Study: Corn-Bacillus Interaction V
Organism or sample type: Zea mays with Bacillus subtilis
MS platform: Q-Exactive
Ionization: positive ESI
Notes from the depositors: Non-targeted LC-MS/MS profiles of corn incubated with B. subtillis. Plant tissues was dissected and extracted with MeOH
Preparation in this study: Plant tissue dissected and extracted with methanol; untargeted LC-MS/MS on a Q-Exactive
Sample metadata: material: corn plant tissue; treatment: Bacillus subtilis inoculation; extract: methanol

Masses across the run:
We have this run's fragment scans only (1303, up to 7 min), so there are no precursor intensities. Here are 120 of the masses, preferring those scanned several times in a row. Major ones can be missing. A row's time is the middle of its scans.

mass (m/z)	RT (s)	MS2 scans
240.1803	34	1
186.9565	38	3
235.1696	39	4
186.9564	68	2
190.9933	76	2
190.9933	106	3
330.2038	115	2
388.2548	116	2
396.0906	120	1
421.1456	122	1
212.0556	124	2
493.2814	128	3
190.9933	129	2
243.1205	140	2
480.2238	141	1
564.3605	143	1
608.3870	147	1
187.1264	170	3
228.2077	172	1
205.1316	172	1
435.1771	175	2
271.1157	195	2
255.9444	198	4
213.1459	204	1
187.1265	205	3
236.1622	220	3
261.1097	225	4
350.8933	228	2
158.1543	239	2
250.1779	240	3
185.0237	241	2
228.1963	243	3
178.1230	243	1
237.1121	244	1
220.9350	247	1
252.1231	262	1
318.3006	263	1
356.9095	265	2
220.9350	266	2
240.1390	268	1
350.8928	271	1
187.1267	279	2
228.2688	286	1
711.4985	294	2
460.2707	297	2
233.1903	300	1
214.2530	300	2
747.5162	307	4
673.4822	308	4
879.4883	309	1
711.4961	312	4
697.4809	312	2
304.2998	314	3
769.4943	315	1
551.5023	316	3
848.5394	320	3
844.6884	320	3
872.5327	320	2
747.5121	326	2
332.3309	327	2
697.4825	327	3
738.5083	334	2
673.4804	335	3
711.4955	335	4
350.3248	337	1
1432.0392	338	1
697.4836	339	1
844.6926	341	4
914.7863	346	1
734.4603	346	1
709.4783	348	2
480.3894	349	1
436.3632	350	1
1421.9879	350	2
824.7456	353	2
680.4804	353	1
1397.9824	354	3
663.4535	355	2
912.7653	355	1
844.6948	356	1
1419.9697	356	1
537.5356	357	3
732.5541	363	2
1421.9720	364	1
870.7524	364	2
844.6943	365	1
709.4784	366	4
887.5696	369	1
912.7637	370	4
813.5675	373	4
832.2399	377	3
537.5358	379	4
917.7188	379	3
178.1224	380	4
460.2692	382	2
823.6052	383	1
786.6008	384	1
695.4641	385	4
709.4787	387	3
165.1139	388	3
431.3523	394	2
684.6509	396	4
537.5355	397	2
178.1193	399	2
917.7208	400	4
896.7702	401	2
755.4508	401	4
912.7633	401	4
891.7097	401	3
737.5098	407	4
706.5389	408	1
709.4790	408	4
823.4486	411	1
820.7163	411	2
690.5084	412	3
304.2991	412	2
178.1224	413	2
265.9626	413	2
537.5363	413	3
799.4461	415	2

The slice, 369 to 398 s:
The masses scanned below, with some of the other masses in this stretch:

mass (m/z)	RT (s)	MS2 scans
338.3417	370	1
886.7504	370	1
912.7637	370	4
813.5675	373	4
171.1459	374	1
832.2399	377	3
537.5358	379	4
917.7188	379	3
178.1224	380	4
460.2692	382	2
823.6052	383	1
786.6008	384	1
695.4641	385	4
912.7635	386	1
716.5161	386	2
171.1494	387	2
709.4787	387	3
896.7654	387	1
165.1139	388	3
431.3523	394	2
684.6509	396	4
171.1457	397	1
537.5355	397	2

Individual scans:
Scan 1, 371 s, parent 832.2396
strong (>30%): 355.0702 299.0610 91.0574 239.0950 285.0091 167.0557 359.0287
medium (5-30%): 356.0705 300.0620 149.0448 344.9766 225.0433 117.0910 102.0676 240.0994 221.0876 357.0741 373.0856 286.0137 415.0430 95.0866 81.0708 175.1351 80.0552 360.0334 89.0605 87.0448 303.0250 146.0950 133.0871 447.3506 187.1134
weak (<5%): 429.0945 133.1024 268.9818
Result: Reads as siloxane background ion.

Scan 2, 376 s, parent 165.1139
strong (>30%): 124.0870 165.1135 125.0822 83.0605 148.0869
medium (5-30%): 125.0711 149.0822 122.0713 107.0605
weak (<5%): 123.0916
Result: Ion formula C8H13N4+; adduct and structure open.
Peak formulas, by exact mass: 83.0605 C4H7N2+ (loss of C4H6N2); 107.0605 C6H7N2+ (loss of C2H6N2); 122.0713 C6H8N3+ (loss of C2H5N); 123.0916 C7H11N2+ (loss of CH2N2); 124.0870 C6H10N3+ (loss of C2H3N); 125.0822 C5H9N4+ (loss of C3H4); 148.0869 C8H10N3+ (loss of NH3); 149.0822 C7H9N4+ (loss of CH4); 165.1135 C8H13N4+ precursor

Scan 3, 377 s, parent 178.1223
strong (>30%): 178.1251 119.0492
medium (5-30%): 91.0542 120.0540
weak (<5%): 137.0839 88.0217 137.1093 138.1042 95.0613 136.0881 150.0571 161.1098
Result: Precursor loses C3H9N to 119.0492. Tentative formulas, best first: C11H16NO+ 0.58. If right, neutral C11H15NO, [M+H]+. Assuming C11H16NO+: fragments: 119.0492 C8H7O+, 91.0542 C7H7+.

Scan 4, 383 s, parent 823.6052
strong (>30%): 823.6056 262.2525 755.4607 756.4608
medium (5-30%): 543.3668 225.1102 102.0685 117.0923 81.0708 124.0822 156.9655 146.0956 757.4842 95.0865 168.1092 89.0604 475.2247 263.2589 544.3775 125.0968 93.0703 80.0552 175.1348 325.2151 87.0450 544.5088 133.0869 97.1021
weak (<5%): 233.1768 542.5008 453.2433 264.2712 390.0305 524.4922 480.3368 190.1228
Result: Small ions: 133.0869 C6H13O3+, 125.0968 C8H13O+, 97.1021 C7H13+, 95.0865 C7H11+, 93.0703 C7H9+, 89.0604 C4H9O2+, 87.0450 C4H7O2+, 81.0708 C6H9+.

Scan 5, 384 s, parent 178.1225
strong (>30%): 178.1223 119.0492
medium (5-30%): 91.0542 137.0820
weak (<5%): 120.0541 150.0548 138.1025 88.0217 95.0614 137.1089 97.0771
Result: Ion formula C11H16NO+; adduct and structure open.
Peak formulas, by exact mass: 91.0542 C7H7+ (loss of C4H9NO); 119.0492 C8H7O+ (loss of C3H9N); 178.1223 C11H16NO+ precursor

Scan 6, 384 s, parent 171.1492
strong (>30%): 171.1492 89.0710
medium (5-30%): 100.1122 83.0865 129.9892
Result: Likely formula C9H18N2O ([M+H]+, ion C9H19N2O+).
Peak formulas, by exact mass: 83.0865 C6H11+ (loss of C3H8N2O); 89.0710 C3H9N2O+ (loss of C6H10); 100.1122 C6H14N+ (loss of C3H5NO); 171.1492 C9H19N2O+ precursor
Structure candidates for C9H18N2O [M+H]+, most likely first: 1-Cyclohexyl-3-ethylurea, CCNC(=O)NC1CCCCC1 0.23; 2-amino-N-cyclohexylpropanamide, CC(N)C(=O)NC1CCCCC1 0.07; not listed 0.70

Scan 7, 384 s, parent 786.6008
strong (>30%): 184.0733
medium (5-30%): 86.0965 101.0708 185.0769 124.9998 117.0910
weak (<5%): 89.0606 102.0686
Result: Fragments are those of a phosphatidylcholine. Mass fits PC 36:2, C44H84NO8P, as [M+H]+.
Peak formulas, by exact mass: 86.0965 C5H12N+; 117.0910 C6H13O2+; 124.9998 C2H6O4P+; 184.0733 C5H15NO4P+

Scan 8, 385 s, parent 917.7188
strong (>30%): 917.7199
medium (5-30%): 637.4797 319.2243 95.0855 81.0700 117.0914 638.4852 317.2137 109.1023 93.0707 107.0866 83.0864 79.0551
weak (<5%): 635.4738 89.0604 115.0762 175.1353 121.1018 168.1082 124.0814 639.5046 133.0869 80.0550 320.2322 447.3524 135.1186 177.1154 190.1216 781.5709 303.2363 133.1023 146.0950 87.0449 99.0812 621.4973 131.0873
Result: Tentative composition C57H98NaO7+.
Peak formulas, by exact mass: 79.0551 C6H7+; 81.0700 C6H9+; 83.0864 C6H11+; 87.0449 C4H7O2+; 93.0707 C7H9+; 95.0855 C7H11+; 99.0812 C6H11O+; 107.0866 C8H11+; 115.0762 C6H11O2+; 117.0914 C6H13O2+; 121.1018 C9H13+; 133.1023 C10H13+; 319.2243 C18H32NaO3+; 917.7199 C57H98NaO7+ precursor

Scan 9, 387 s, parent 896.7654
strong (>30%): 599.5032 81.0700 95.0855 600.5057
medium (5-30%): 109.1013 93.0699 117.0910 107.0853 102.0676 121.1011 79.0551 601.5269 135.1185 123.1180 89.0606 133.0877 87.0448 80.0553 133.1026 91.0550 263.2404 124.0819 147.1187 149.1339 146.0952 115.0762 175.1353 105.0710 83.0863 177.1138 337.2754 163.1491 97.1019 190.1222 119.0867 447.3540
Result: Lipid: TG 54:6 (C57H98O6, [M+NH4]+).
Peak formulas, by exact mass: 79.0551 C6H7+; 81.0700 C6H9+; 83.0863 C6H11+; 87.0448 C4H7O2+; 91.0550 C7H7+; 93.0699 C7H9+; 95.0855 C7H11+; 97.1019 C7H13+; 107.0853 C8H11+; 109.1013 C8H13+; 115.0762 C6H11O2+; 117.0910 C6H13O2+; 121.1011 C9H13+; 163.1491 C12H19+; 190.1222 C12H16NO+; 337.2754 C21H37O3+; 599.5032 C39H67O4+

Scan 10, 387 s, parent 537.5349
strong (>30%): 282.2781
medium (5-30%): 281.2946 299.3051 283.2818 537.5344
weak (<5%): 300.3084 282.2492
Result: Tentatively N-[2-(hexadecanoylamino)ethyl]hexadecanamide, CCCCCCCCCCCCCCCC(=O)NCCNC(=O)CCCCCCCCCCCCCCC or a related isomer (C34H68N2O2, [M+H]+). Class: Fatty Acyls.
Peak formulas, by exact mass: 281.2946 C18H37N2+; 282.2781 C18H36NO+; 299.3051 C18H39N2O+; 537.5344 C34H69N2O2+ precursor

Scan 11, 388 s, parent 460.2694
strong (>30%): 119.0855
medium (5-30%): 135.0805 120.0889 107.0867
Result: Small ions: 119.0855 C9H11+. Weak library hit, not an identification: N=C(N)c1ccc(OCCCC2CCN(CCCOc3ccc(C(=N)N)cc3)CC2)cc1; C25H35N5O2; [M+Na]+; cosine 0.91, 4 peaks.

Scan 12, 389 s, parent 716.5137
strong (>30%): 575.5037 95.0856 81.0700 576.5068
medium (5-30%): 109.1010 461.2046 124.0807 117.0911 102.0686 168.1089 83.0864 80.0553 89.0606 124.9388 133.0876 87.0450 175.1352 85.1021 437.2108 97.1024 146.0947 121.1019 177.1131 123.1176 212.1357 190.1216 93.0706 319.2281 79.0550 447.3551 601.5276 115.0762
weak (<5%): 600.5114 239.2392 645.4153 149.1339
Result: A weak lead: PA 36:4, C39H69O8P, [M+NH4]+. The selected precursor is its M+2 isotope peak.

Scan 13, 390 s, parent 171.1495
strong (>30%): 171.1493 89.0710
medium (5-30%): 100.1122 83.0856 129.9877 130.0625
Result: Likely formula C9H18N2O ([M+H]+, ion C9H19N2O+).
Peak formulas, by exact mass: 83.0856 C6H11+ (loss of C3H8N2O); 89.0710 C3H9N2O+ (loss of C6H10); 100.1122 C6H14N+ (loss of C3H5NO); 171.1493 C9H19N2O+ precursor
Structure candidates for C9H18N2O [M+H]+, most likely first: 1-Cyclohexyl-3-ethylurea, CCNC(=O)NC1CCCCC1 0.23; 2-amino-N-cyclohexylpropanamide, CC(N)C(=O)NC1CCCCC1 0.07; not listed 0.70

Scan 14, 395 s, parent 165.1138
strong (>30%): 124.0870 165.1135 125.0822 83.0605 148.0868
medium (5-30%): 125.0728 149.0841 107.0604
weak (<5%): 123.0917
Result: Ion formula C8H13N4+; adduct and structure open.
Peak formulas, by exact mass: 83.0605 C4H7N2+ (loss of C4H6N2); 107.0604 C6H7N2+ (loss of C2H6N2); 123.0917 C7H11N2+ (loss of CH2N2); 124.0870 C6H10N3+ (loss of C2H3N); 125.0822 C5H9N4+ (loss of C3H4); 148.0868 C8H10N3+ (loss of NH3); 165.1135 C8H13N4+ precursor

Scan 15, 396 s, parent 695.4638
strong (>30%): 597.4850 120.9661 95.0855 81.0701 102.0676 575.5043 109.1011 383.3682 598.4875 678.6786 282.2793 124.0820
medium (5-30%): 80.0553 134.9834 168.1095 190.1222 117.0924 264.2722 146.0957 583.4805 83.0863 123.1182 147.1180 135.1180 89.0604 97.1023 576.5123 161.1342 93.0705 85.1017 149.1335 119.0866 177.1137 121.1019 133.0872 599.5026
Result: Likely formula C37H69O8P ([M+Na]+, ion C37H69NaO8P+).
Peak formulas, by exact mass: 81.0701 C6H9+; 83.0863 C6H11+; 85.1017 C6H13+; 93.0705 C7H9+; 95.0855 C7H11+; 97.1023 C7H13+; 109.1011 C8H13+; 119.0866 C9H11+; 121.1019 C9H13+; 134.9834 C3H4O4P+; 149.1335 C11H17+; 383.3682 C28H47+; 575.5043 C35H68NaO4+; 597.4850 C37H66NaO4+ (loss of H3PO4); 599.5026 C37H68NaO4+ (loss of HO4P)

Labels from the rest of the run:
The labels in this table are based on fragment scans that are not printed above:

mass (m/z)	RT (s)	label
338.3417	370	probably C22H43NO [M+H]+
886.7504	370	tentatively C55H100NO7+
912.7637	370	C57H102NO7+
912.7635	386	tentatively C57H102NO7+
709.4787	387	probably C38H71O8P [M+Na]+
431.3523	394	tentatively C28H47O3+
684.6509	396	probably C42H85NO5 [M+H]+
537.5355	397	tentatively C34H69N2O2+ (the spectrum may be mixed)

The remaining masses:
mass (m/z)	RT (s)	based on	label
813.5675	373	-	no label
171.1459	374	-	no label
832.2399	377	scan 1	probably a siloxane background ion
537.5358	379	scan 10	tentatively N-[2-(hexadecanoylamino)ethyl]hexadecanamide or an isomer, C34H68N2O2 [M+H]+, usually a lab contaminant
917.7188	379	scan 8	tentatively C57H98NaO7+
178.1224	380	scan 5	C11H16NO+
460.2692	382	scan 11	no label
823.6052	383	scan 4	no label
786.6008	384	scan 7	PC 36:2, C44H84NO8P [M+H]+
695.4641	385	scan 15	probably C37H69O8P [M+Na]+
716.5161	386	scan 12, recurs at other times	perhaps an isotope peak of C39H73NO8P+ (perhaps background, or a peak's tail)
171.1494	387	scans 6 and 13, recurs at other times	probably C9H18N2O [M+H]+ (perhaps background, or a peak's tail)
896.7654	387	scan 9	TG 54:6, C57H98O6 [M+NH4]+
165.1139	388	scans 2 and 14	C8H13N4+
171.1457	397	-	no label